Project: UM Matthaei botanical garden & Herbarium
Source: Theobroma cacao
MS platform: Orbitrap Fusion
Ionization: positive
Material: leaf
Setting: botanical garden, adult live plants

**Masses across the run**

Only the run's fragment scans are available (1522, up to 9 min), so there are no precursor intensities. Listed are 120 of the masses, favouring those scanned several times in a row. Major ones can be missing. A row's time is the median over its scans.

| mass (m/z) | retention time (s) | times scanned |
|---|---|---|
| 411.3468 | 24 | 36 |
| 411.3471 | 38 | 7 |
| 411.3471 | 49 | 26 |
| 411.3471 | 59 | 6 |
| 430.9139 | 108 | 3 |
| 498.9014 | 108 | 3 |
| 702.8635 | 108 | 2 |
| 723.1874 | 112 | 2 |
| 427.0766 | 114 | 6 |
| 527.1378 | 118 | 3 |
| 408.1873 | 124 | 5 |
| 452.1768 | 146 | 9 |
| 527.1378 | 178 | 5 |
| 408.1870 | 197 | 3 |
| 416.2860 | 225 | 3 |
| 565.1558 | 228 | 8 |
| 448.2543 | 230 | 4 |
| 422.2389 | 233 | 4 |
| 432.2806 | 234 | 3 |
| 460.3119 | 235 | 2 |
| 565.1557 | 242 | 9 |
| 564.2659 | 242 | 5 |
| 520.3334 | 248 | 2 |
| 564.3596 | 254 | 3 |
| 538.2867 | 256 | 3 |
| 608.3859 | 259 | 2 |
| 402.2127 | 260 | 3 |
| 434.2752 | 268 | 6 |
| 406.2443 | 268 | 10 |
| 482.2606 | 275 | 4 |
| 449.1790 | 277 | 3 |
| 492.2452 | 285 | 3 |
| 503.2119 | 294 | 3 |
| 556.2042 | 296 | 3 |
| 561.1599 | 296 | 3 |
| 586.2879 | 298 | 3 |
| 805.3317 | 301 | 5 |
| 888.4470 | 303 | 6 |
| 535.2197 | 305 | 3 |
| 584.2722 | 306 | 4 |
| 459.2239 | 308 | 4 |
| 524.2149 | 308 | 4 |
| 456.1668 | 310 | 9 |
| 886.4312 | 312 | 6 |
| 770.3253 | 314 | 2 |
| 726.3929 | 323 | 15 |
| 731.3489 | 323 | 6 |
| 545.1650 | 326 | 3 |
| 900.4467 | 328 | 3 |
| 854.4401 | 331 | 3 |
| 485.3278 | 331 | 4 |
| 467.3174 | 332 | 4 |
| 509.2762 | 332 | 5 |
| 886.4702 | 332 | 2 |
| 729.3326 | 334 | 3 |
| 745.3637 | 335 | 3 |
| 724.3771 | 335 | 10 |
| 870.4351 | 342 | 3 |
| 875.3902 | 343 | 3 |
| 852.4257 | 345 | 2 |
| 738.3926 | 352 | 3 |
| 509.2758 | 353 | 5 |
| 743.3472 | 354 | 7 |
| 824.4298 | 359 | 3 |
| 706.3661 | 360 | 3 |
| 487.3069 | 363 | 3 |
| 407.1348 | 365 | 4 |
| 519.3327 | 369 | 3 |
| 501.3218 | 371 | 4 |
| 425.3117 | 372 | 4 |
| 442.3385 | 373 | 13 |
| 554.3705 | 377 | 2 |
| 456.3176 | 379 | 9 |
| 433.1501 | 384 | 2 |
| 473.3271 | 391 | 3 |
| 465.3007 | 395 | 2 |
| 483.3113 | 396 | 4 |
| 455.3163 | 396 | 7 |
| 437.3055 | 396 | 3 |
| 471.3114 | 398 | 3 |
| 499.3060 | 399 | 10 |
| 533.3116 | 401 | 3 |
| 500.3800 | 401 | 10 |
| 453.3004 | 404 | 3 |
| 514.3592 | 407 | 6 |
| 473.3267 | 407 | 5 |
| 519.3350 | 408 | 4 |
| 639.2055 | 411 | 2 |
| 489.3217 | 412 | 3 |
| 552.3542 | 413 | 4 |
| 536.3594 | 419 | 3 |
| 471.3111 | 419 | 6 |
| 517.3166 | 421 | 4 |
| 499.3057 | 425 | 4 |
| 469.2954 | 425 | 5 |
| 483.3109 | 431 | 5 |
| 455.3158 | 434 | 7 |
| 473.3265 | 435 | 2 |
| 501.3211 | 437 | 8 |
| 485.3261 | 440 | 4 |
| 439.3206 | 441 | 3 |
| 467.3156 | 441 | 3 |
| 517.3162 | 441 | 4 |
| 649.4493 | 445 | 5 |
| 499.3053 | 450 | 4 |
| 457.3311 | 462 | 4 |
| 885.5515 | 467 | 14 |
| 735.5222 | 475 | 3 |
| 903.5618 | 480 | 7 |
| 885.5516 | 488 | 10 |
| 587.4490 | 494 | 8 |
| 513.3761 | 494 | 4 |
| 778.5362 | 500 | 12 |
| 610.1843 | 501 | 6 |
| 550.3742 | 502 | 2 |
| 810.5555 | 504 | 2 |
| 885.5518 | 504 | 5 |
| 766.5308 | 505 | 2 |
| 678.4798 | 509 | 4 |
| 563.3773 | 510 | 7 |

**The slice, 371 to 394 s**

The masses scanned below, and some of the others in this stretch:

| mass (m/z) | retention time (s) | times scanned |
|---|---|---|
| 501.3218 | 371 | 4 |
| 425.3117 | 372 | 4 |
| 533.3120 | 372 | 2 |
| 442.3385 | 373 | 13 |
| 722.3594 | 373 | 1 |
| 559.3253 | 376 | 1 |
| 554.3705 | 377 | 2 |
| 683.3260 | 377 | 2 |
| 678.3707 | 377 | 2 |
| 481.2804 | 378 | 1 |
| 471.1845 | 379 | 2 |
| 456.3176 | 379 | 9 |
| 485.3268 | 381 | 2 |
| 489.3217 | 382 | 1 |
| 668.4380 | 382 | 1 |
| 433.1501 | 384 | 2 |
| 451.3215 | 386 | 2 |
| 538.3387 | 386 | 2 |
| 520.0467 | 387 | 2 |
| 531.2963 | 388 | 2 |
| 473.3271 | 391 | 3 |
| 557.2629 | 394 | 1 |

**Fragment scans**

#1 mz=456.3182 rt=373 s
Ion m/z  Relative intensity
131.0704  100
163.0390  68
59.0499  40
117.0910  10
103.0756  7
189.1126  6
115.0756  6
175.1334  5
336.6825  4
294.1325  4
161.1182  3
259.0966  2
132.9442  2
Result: C21H46NO9+; most likely C21H42O9 as [M+NH4]+. No structure assigned.
Peaks:
59.0499 = C3H7O+
103.0756 = C5H11O2+
115.0756 = C6H11O2+
117.0910 = C6H13O2+
131.0704 = C6H11O3+
163.0390 = C9H7O3+
175.1334 = C9H19O3+
189.1126 = C9H17O4+
Candidates for C21H42O9 [M+NH4]+, with the chance of each:
CC(O)COC(C)COC(C)COC(C)COC(C)COC(C)COC(C)C(=O)O (in silico), p=0.15
CC(O)COC(C)COC(C)COC(C)COC(C)COC(C)COCCC(=O)O, p=0.05
not listed, p=0.80

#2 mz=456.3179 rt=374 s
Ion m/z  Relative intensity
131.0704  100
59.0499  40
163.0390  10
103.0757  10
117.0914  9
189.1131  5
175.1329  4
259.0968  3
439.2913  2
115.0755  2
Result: C21H46NO9+; most likely C21H42O9 as [M+NH4]+. No structure assigned. Likely class: Organooxygen compounds.
Peaks:
59.0499 = C3H7O+
103.0757 = C5H11O2+
117.0914 = C6H13O2+
131.0704 = C6H11O3+
163.0390 = C9H7O3+
189.1131 = C9H17O4+
Candidates for C21H42O9 [M+NH4]+, with the chance of each:
CC(O)COC(C)COC(C)COC(C)COC(C)COC(C)COC(C)C(=O)O (in silico), p=0.15
CC(O)COC(C)COC(C)COC(C)COC(C)COC(C)COCCC(=O)O, p=0.05
not listed, p=0.80

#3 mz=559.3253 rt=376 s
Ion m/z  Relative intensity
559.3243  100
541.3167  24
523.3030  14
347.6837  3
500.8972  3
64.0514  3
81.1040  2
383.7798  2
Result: Best ion formula, uncertain: C30H48NaO8+.

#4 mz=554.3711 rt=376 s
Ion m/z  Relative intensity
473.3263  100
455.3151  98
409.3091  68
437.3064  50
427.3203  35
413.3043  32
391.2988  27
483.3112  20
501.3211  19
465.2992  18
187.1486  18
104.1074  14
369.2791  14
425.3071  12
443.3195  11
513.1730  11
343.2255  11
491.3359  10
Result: Best ion formula, uncertain: C30H52NO8+.
Peaks:
187.1486 = C14H19+
391.2988 = C28H39O+
413.3043 = C27H41O3+
427.3203 = C28H43O3+
437.3064 = C29H41O3+
455.3151 = C29H43O4+
465.2992 = C30H41O4+
473.3263 = C29H45O5+
483.3112 = C30H43O5+
491.3359 = C29H47O6+
501.3211 = C30H45O6+

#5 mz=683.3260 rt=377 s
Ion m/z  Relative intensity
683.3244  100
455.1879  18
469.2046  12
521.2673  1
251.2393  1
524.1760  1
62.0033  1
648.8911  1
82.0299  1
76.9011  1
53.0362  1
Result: Best ion formula, uncertain: C32H52NaO14+.
Peaks:
455.1879 = C20H32NaO10+
469.2046 = C21H34NaO10+
683.3244 = C32H52NaO14+ (precursor)
Candidates for C32H52O14 [M+Na]+, with the chance of each:
CC1(C(=O)OC2OC(CO)C(O)C(O)C2O)CCCC2(C)C3CCC4CC3(CCC12)CC4(CO)OC1OC(CO)C(O)C(O)C1O, p=0.12
not listed, p=0.88

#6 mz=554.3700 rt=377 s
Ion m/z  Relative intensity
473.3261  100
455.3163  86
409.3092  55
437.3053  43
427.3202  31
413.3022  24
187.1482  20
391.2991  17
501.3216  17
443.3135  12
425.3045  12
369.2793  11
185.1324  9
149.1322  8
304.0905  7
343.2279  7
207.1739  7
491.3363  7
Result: Best ion formula, uncertain: C30H52NO8+.
Peaks:
149.1322 = C11H17+
185.1324 = C14H17+
187.1482 = C14H19+
207.1739 = C14H23O+
391.2991 = C28H39O+
425.3045 = C28H41O3+
427.3202 = C28H43O3+
437.3053 = C29H41O3+
455.3163 = C29H43O4+
473.3261 = C29H45O5+
491.3363 = C29H47O6+
501.3216 = C30H45O6+

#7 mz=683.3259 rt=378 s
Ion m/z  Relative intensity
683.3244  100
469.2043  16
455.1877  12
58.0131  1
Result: Composition C32H52NaO14+; not identified further.
Peaks:
469.2043 = C21H34NaO10+
683.3244 = C32H52NaO14+ (precursor)

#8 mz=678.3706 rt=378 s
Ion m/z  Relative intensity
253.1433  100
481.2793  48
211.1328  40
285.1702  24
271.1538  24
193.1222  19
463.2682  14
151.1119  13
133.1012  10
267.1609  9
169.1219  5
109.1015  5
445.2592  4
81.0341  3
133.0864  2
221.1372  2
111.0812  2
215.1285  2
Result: C32H56NO14+; most likely C32H52O14 as [M+NH4]+. No structure assigned.
Peaks:
109.1015 = C8H13+
133.1012 = C10H13+
151.1119 = C10H15O+
169.1219 = C10H17O2+
193.1222 = C12H17O2+
211.1328 = C12H19O3+
253.1433 = C14H21O4+
271.1538 = C14H23O5+
285.1702 = C15H25O5+
481.2793 = C26H41O8+

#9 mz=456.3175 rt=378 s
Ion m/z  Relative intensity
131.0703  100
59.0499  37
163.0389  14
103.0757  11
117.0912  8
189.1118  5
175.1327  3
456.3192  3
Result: C21H46NO9+; most likely C21H42O9 as [M+NH4]+. No structure assigned.
Peaks:
59.0499 = C3H7O+
103.0757 = C5H11O2+
117.0912 = C6H13O2+
131.0703 = C6H11O3+
163.0389 = C9H7O3+
189.1118 = C9H17O4+
456.3192 = C21H46NO9+ (precursor)
Candidates for C21H42O9 [M+NH4]+, with the chance of each:
CC(O)COC(C)COC(C)COC(C)COC(C)COC(C)COC(C)C(=O)O (in silico), p=0.15
CC(O)COC(C)COC(C)COC(C)COC(C)COC(C)COCCC(=O)O, p=0.05
not listed, p=0.80

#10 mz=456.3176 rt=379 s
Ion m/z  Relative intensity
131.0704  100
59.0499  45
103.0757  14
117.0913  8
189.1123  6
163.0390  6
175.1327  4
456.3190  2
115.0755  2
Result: C21H46NO9+; most likely C21H42O9 as [M+NH4]+. No structure assigned. Likely class: Organooxygen compounds.
Peaks:
59.0499 = C3H7O+
103.0757 = C5H11O2+
117.0913 = C6H13O2+
131.0704 = C6H11O3+
163.0390 = C9H7O3+
189.1123 = C9H17O4+
456.3190 = C21H46NO9+ (precursor)
Candidates for C21H42O9 [M+NH4]+, with the chance of each:
CC(O)COC(C)COC(C)COC(C)COC(C)COC(C)COC(C)C(=O)O (in silico), p=0.15
CC(O)COC(C)COC(C)COC(C)COC(C)COC(C)COCCC(=O)O, p=0.05
not listed, p=0.80

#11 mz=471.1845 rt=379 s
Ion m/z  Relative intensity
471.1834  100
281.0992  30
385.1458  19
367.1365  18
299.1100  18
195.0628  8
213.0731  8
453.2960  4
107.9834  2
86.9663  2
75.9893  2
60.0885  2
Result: Likely CC(O)CC(=O)OC(C)CC(=O)OC(C)CC(=O)OC(C)CC(=O)OC(C)CC(=O)O (C20H32O11, [M+Na]+). Likely class: Carboxylic acids and derivatives.
Peaks:
195.0628 = C8H12NaO4+
213.0731 = C8H14NaO5+
281.0992 = C12H18NaO6+
299.1100 = C12H20NaO7+
367.1365 = C16H24NaO8+
471.1834 = C20H32NaO11+ (precursor)
Candidates for C20H32O11 [M+Na]+, with the chance of each:
CC(O)CC(=O)OC(C)CC(=O)OC(C)CC(=O)OC(C)CC(=O)OC(C)CC(=O)O, p=0.78
not listed, p=0.22

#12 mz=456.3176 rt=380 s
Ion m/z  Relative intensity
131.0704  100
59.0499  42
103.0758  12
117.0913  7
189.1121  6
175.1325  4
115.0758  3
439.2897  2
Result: C21H46NO9+; most likely C21H42O9 as [M+NH4]+. No structure assigned. Likely class: Organooxygen compounds.
Peaks:
59.0499 = C3H7O+
103.0758 = C5H11O2+
117.0913 = C6H13O2+
131.0704 = C6H11O3+
189.1121 = C9H17O4+
Candidates for C21H42O9 [M+NH4]+, with the chance of each:
CC(O)COC(C)COC(C)COC(C)COC(C)COC(C)COC(C)C(=O)O (in silico), p=0.15
CC(O)COC(C)COC(C)COC(C)COC(C)COC(C)COCCC(=O)O, p=0.05
not listed, p=0.80

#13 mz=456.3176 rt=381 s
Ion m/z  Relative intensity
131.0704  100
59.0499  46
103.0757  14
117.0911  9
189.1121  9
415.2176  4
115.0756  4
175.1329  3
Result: C21H46NO9+; most likely C21H42O9 as [M+NH4]+. No structure assigned. Likely class: Organooxygen compounds.
Peaks:
59.0499 = C3H7O+
103.0757 = C5H11O2+
117.0911 = C6H13O2+
131.0704 = C6H11O3+
189.1121 = C9H17O4+
Candidates for C21H42O9 [M+NH4]+, with the chance of each:
CC(O)COC(C)COC(C)COC(C)COC(C)COC(C)COC(C)C(=O)O (in silico), p=0.15
CC(O)COC(C)COC(C)COC(C)COC(C)COC(C)COCCC(=O)O, p=0.05
not listed, p=0.80

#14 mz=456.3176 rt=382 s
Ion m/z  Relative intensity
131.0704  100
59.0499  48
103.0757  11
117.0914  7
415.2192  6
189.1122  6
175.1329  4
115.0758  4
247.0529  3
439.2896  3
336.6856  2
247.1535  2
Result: C21H46NO9+; most likely C21H42O9 as [M+NH4]+. No structure assigned. Likely class: Organooxygen compounds.
Peaks:
59.0499 = C3H7O+
103.0757 = C5H11O2+
115.0758 = C6H11O2+
117.0914 = C6H13O2+
131.0704 = C6H11O3+
175.1329 = C9H19O3+
189.1122 = C9H17O4+
Candidates for C21H42O9 [M+NH4]+, with the chance of each:
CC(O)COC(C)COC(C)COC(C)COC(C)COC(C)COC(C)C(=O)O (in silico), p=0.15
CC(O)COC(C)COC(C)COC(C)COC(C)COC(C)COCCC(=O)O, p=0.05
not listed, p=0.80

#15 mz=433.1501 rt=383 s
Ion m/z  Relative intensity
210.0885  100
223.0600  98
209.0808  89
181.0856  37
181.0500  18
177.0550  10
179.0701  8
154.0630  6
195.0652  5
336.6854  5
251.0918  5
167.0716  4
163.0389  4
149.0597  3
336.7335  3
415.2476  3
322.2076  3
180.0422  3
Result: C22H25O9+; most likely C22H24O9 as [M+H]+. No structure assigned.
Peaks:
163.0389 = C9H7O3+
177.0550 = C10H9O3+
179.0701 = C10H11O3+
181.0500 = C9H9O4+
181.0856 = C10H13O3+
195.0652 = C10H11O4+
209.0808 = C11H13O4+
210.0885 = C11H14O4+•
223.0600 = C11H11O5+
251.0918 = C13H15O5+
Candidates for C22H24O9 [M+H]+, with the chance of each:
COc1cc(C(=O)C(C)Oc2c(OC)cc(C=CC(=O)O)cc2OC)cc(OC)c1O (in silico), p=0.17
not listed, p=0.83

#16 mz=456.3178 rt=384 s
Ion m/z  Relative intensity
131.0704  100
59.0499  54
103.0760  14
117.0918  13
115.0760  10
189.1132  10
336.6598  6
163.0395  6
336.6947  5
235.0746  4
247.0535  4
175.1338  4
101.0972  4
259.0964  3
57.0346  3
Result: C21H46NO9+; most likely C21H42O9 as [M+NH4]+. No structure assigned. Likely class: Organooxygen compounds.
Peaks:
59.0499 = C3H7O+
103.0760 = C5H11O2+
115.0760 = C6H11O2+
117.0918 = C6H13O2+
131.0704 = C6H11O3+
163.0395 = C9H7O3+
189.1132 = C9H17O4+
Candidates for C21H42O9 [M+NH4]+, with the chance of each:
CC(O)COC(C)COC(C)COC(C)COC(C)COC(C)COC(C)C(=O)O (in silico), p=0.15
CC(O)COC(C)COC(C)COC(C)COC(C)COC(C)COCCC(=O)O, p=0.05
not listed, p=0.80

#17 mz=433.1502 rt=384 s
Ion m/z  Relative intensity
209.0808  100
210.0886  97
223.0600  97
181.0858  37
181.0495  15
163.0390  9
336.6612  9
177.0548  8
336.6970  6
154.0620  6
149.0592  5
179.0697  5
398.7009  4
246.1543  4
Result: C22H25O9+; most likely C22H24O9 as [M+H]+. No structure assigned. Likely class: Organooxygen compounds.
Peaks:
149.0592 = C9H9O2+
163.0390 = C9H7O3+
177.0548 = C10H9O3+
179.0697 = C10H11O3+
181.0495 = C9H9O4+
181.0858 = C10H13O3+
209.0808 = C11H13O4+
210.0886 = C11H14O4+•
223.0600 = C11H11O5+
Candidates for C22H24O9 [M+H]+, with the chance of each:
COc1cc(C(=O)C(C)Oc2c(OC)cc(C=CC(=O)O)cc2OC)cc(OC)c1O (in silico), p=0.17
not listed, p=0.83

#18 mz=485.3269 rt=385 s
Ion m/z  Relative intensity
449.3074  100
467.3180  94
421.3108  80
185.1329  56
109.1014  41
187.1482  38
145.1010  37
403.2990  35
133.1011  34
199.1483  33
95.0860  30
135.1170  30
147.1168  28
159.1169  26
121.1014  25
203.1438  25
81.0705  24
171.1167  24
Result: Composition C30H45O5+; not identified further.
Peaks:
81.0705 = C6H9+
95.0860 = C7H11+
109.1014 = C8H13+
121.1014 = C9H13+
133.1011 = C10H13+
135.1170 = C10H15+
145.1010 = C11H13+
147.1168 = C11H15+
159.1169 = C12H15+
171.1167 = C13H15+
185.1329 = C14H17+
187.1482 = C14H19+
199.1483 = C15H19+
203.1438 = C14H19O+
403.2990 = C29H39O+
421.3108 = C29H41O2+
Candidates for C30H44O5 [M+H]+, with the chance of each:
Propapyriogenin A2, CC1(C)CC2C3=CC(O)C4C5(C)CCC(=O)C(C)(C)C5CCC4(C)C3(C)CCC2(C(=O)O)CC1=O, p=0.16
CC1(C(=O)O)CCC23COC4(CCC5(C)C(CCC6C(C)(C)C(=O)C=CC65C)C4(C)CC2O)C3C1, p=0.03
not listed, p=0.81

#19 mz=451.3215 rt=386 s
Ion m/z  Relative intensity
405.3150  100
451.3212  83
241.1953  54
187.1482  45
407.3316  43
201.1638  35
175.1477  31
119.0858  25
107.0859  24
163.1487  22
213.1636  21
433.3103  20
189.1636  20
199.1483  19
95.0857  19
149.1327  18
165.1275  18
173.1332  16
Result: Composition C30H43O3+; not identified further. Likely class: Prenol lipids.
Peaks:
95.0857 = C7H11+
107.0859 = C8H11+
119.0858 = C9H11+
149.1327 = C11H17+
163.1487 = C12H19+
165.1275 = C11H17O+
173.1332 = C13H17+
175.1477 = C13H19+
187.1482 = C14H19+
189.1636 = C14H21+
199.1483 = C15H19+
201.1638 = C15H21+
213.1636 = C16H21+
241.1953 = C18H25+
405.3150 = C29H41O+
407.3316 = C29H43O+
433.3103 = C30H41O2+
451.3212 = C30H43O3+ (precursor)

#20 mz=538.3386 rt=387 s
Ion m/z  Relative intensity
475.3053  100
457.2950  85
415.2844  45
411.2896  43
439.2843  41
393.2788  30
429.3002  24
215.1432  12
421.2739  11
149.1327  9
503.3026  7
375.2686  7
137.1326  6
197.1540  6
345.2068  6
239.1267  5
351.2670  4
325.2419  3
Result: C29H48NO8+; most likely C29H44O8 as [M+NH4]+. No structure assigned.
Peaks:
137.1326 = C10H17+
149.1327 = C11H17+
197.1540 = C12H21O2+
215.1432 = C15H19O+
345.2068 = C21H29O4+
375.2686 = C27H35O+
393.2788 = C27H37O2+
411.2896 = C27H39O3+
415.2844 = C26H39O4+
421.2739 = C28H37O3+
429.3002 = C27H41O4+
439.2843 = C28H39O4+
457.2950 = C28H41O5+
475.3053 = C28H43O6+

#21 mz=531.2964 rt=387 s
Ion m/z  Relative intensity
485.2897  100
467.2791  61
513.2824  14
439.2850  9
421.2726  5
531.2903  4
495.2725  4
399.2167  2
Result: Composition C30H43O8+; not identified further.
Peaks:
439.2850 = C28H39O4+
467.2791 = C29H39O5+
485.2897 = C29H41O6+
531.2903 = C30H43O8+ (precursor)

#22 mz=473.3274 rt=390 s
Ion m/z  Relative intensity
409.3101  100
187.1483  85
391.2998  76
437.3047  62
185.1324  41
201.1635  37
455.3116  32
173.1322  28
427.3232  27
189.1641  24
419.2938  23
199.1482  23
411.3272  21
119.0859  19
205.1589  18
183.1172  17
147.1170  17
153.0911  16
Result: C29H45O5+; most likely C29H44O5 as [M+H]+. No structure assigned.
Peaks:
119.0859 = C9H11+
147.1170 = C11H15+
153.0911 = C9H13O2+
173.1322 = C13H17+
183.1172 = C14H15+
185.1324 = C14H17+
187.1483 = C14H19+
189.1641 = C14H21+
199.1482 = C15H19+
201.1635 = C15H21+
205.1589 = C14H21O+
391.2998 = C28H39O+
409.3101 = C28H41O2+
411.3272 = C28H43O2+
419.2938 = C29H39O2+
437.3047 = C29H41O3+

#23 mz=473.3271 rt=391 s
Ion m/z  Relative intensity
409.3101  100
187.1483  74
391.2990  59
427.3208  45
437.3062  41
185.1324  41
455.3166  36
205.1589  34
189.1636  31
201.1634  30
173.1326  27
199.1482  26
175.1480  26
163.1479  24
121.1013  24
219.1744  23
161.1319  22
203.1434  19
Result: C29H45O5+; most likely C29H44O5 as [M+H]+. No structure assigned. Likely class: Prenol lipids.
Peaks:
121.1013 = C9H13+
161.1319 = C12H17+
163.1479 = C12H19+
173.1326 = C13H17+
175.1480 = C13H19+
185.1324 = C14H17+
187.1483 = C14H19+
189.1636 = C14H21+
199.1482 = C15H19+
201.1634 = C15H21+
203.1434 = C14H19O+
205.1589 = C14H21O+
219.1744 = C15H23O+
391.2990 = C28H39O+
409.3101 = C28H41O2+
427.3208 = C28H43O3+
437.3062 = C29H41O3+
455.3166 = C29H43O4+

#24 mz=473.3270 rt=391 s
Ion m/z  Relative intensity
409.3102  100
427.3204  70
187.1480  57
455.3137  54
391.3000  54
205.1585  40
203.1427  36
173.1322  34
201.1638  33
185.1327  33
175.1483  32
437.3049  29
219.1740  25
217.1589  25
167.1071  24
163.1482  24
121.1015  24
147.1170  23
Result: C29H45O5+; most likely C29H44O5 as [M+H]+. No structure assigned. Likely class: Prenol lipids.
Peaks:
121.1015 = C9H13+
147.1170 = C11H15+
163.1482 = C12H19+
167.1071 = C10H15O2+
173.1322 = C13H17+
175.1483 = C13H19+
185.1327 = C14H17+
187.1480 = C14H19+
201.1638 = C15H21+
203.1427 = C14H19O+
205.1585 = C14H21O+
217.1589 = C15H21O+
219.1740 = C15H23O+
391.3000 = C28H39O+
409.3102 = C28H41O2+
427.3204 = C28H43O3+
437.3049 = C29H41O3+

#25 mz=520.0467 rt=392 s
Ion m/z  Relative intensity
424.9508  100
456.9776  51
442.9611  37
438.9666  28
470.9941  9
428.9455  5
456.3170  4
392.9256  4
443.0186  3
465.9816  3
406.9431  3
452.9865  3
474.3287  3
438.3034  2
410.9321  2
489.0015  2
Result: Likely inorganic or metal-containing ion.

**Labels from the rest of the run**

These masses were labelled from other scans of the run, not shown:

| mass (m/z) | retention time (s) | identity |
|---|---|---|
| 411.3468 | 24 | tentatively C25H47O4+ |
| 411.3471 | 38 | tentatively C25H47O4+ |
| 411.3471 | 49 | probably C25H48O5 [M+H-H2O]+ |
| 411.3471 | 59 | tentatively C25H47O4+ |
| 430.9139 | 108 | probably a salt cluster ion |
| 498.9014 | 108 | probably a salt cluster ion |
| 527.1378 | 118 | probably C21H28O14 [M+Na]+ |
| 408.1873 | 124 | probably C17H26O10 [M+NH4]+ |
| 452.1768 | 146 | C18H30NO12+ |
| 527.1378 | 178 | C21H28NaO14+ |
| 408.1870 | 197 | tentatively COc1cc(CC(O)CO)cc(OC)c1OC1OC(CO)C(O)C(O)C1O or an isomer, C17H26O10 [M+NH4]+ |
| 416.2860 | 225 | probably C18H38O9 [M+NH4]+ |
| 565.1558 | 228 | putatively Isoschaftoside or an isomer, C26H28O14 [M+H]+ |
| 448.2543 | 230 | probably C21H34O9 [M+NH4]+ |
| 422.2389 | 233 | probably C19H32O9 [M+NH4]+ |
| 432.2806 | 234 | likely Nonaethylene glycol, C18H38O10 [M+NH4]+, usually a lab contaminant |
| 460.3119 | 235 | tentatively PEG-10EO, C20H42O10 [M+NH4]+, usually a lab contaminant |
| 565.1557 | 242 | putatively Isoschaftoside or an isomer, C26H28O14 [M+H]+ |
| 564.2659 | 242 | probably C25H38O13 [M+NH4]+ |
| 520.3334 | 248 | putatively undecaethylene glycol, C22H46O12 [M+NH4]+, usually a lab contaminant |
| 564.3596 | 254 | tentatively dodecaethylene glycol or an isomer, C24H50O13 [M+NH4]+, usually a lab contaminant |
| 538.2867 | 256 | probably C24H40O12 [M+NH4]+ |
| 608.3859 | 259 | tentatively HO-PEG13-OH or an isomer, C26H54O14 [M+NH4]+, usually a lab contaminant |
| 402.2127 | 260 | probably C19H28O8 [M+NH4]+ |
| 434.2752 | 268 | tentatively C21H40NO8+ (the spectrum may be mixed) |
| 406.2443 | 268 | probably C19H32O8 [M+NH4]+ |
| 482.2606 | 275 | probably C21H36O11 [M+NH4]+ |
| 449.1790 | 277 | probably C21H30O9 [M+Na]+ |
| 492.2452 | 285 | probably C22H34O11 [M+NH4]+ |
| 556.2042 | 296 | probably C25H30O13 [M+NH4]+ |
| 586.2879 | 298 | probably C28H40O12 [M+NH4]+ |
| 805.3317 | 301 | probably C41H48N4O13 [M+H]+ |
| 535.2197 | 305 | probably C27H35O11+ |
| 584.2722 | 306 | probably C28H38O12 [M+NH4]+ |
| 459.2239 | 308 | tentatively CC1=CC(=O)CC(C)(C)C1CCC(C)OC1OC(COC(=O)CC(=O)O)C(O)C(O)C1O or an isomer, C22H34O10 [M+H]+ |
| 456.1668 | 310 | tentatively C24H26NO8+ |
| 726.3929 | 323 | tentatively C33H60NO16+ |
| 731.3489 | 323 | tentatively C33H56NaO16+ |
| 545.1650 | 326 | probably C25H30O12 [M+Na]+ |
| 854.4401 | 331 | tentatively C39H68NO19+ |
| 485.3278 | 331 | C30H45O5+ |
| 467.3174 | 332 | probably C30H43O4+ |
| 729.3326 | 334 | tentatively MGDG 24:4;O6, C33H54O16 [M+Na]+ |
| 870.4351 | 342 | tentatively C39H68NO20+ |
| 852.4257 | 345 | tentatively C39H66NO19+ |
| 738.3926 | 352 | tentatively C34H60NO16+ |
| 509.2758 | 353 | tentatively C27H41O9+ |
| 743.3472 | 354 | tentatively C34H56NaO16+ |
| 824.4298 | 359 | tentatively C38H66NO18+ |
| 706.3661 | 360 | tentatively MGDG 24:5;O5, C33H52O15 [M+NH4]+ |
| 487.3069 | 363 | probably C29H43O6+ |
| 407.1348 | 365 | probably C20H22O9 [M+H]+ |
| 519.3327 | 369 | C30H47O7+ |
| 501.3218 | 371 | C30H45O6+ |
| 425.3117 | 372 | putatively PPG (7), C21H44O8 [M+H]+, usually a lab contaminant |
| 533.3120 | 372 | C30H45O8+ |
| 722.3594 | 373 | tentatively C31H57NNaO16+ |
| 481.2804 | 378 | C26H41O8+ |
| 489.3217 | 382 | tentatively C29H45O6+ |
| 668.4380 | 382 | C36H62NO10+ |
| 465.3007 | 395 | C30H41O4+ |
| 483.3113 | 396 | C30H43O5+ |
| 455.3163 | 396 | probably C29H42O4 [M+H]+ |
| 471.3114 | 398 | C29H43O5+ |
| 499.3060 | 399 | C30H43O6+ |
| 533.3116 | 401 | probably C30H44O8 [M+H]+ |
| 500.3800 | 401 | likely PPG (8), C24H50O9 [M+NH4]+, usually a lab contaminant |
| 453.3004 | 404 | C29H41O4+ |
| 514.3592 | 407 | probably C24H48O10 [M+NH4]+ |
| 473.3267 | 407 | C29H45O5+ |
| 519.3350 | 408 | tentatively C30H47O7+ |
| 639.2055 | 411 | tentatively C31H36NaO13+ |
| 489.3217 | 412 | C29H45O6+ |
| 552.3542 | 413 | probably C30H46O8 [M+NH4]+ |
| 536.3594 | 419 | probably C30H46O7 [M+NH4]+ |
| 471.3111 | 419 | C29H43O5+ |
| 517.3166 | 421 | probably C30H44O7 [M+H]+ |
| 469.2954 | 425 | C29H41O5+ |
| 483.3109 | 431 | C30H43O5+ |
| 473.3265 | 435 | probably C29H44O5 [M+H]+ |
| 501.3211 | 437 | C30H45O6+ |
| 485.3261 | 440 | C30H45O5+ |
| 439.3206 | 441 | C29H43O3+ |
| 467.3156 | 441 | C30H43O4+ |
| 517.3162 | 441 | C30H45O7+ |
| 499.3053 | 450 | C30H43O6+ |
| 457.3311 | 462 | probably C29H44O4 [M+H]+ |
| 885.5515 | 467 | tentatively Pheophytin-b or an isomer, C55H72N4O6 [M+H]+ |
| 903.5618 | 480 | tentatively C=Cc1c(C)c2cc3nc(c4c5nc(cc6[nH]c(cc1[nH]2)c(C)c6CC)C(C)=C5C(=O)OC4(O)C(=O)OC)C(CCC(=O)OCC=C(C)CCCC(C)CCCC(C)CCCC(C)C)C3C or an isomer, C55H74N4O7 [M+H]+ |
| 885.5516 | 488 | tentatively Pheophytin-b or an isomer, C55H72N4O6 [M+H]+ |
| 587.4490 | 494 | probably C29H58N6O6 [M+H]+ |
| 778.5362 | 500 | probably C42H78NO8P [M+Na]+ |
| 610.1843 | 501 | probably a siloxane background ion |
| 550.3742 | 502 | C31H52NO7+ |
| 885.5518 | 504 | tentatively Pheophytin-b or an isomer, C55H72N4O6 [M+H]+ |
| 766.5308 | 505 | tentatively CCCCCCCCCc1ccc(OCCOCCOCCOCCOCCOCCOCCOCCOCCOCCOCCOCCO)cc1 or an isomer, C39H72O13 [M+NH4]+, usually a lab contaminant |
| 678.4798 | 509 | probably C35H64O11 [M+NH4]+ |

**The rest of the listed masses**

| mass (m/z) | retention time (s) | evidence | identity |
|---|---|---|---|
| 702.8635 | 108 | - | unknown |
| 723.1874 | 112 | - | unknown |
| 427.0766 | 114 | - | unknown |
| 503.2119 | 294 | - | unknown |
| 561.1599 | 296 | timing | probably [M+Na]+ of the molecule that gives 556.2042 (C25H30O13) |
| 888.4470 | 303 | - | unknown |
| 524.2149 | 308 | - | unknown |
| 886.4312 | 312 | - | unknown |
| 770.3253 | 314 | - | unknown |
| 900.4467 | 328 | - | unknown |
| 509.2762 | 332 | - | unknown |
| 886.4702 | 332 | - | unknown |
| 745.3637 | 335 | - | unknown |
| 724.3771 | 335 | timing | probably [M+NH4]+ of the molecule that gives 729.3326 (tentatively MGDG 24:4;O6) |
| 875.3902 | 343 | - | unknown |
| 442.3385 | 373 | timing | probably [M+NH4]+ of the molecule that gives 425.3117 (putatively PPG (7)), usually a lab contaminant |
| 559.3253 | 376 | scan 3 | tentatively C30H48NaO8+ |
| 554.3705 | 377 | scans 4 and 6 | tentatively C30H52NO8+ |
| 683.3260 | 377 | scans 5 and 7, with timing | probably [M+Na]+ of the molecule that gives 678.3707 (C32H52O14) |
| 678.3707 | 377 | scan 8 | probably C32H52O14 [M+NH4]+ |
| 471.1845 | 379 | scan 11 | likely CC(O)CC(=O)OC(C)CC(=O)OC(C)CC(=O)OC(C)CC(=O)OC(C)CC(=O)O, C20H32O11 [M+Na]+ |
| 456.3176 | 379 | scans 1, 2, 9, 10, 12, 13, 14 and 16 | probably C21H42O9 [M+NH4]+ |
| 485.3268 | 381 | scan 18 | C30H45O5+ |
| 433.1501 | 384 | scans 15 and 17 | probably C22H24O9 [M+H]+ |
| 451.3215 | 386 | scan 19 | C30H43O3+ |
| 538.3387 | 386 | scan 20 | probably C29H44O8 [M+NH4]+ |
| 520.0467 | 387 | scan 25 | probably an inorganic or metal-containing ion |
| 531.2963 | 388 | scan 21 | C30H43O8+ |
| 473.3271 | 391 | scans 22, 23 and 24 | probably C29H44O5 [M+H]+ |
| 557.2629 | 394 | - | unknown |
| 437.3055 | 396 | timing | probably [M+H-H2O]+ of the molecule that gives 455.3163 (C29H42O4) |
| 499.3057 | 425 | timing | probably [M+H-H2O]+ of the molecule that gives 517.3166 (C30H44O7) |
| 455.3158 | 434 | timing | probably [M+H-H2O]+ of the molecule that gives 473.3265 (C29H44O5) |
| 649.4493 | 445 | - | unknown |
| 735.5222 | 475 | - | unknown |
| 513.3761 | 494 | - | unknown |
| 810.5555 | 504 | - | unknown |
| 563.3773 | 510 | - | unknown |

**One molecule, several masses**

- At 296 s, 2 masses probably come from one molecule, C25H30O13: 556.2042 [M+NH4]+ and 561.1599 [M+Na]+.
- At 334 s, 2 masses probably come from one molecule, tentatively MGDG 24:4;O6 (C33H54O16): 729.3326 [M+Na]+ and 724.3771 [M+NH4]+.
- At 372 s, 2 masses probably come from one molecule, putatively PPG (7) (C21H44O8), usually a lab contaminant: 425.3117 [M+H]+ and 442.3385 [M+NH4]+.
- At 377 s, 2 masses probably come from one molecule, C32H52O14: 678.3707 [M+NH4]+ and 683.3260 [M+Na]+.
- At 396 s, 2 masses probably come from one molecule, C29H42O4: 455.3163 [M+H]+ and 437.3055 [M+H-H2O]+.
- At 421 s, 2 masses probably come from one molecule, C30H44O7: 517.3166 [M+H]+ and 499.3057 [M+H-H2O]+.
- At 435 s, 2 masses probably come from one molecule, C29H44O5: 473.3265 [M+H]+ and 455.3158 [M+H-H2O]+.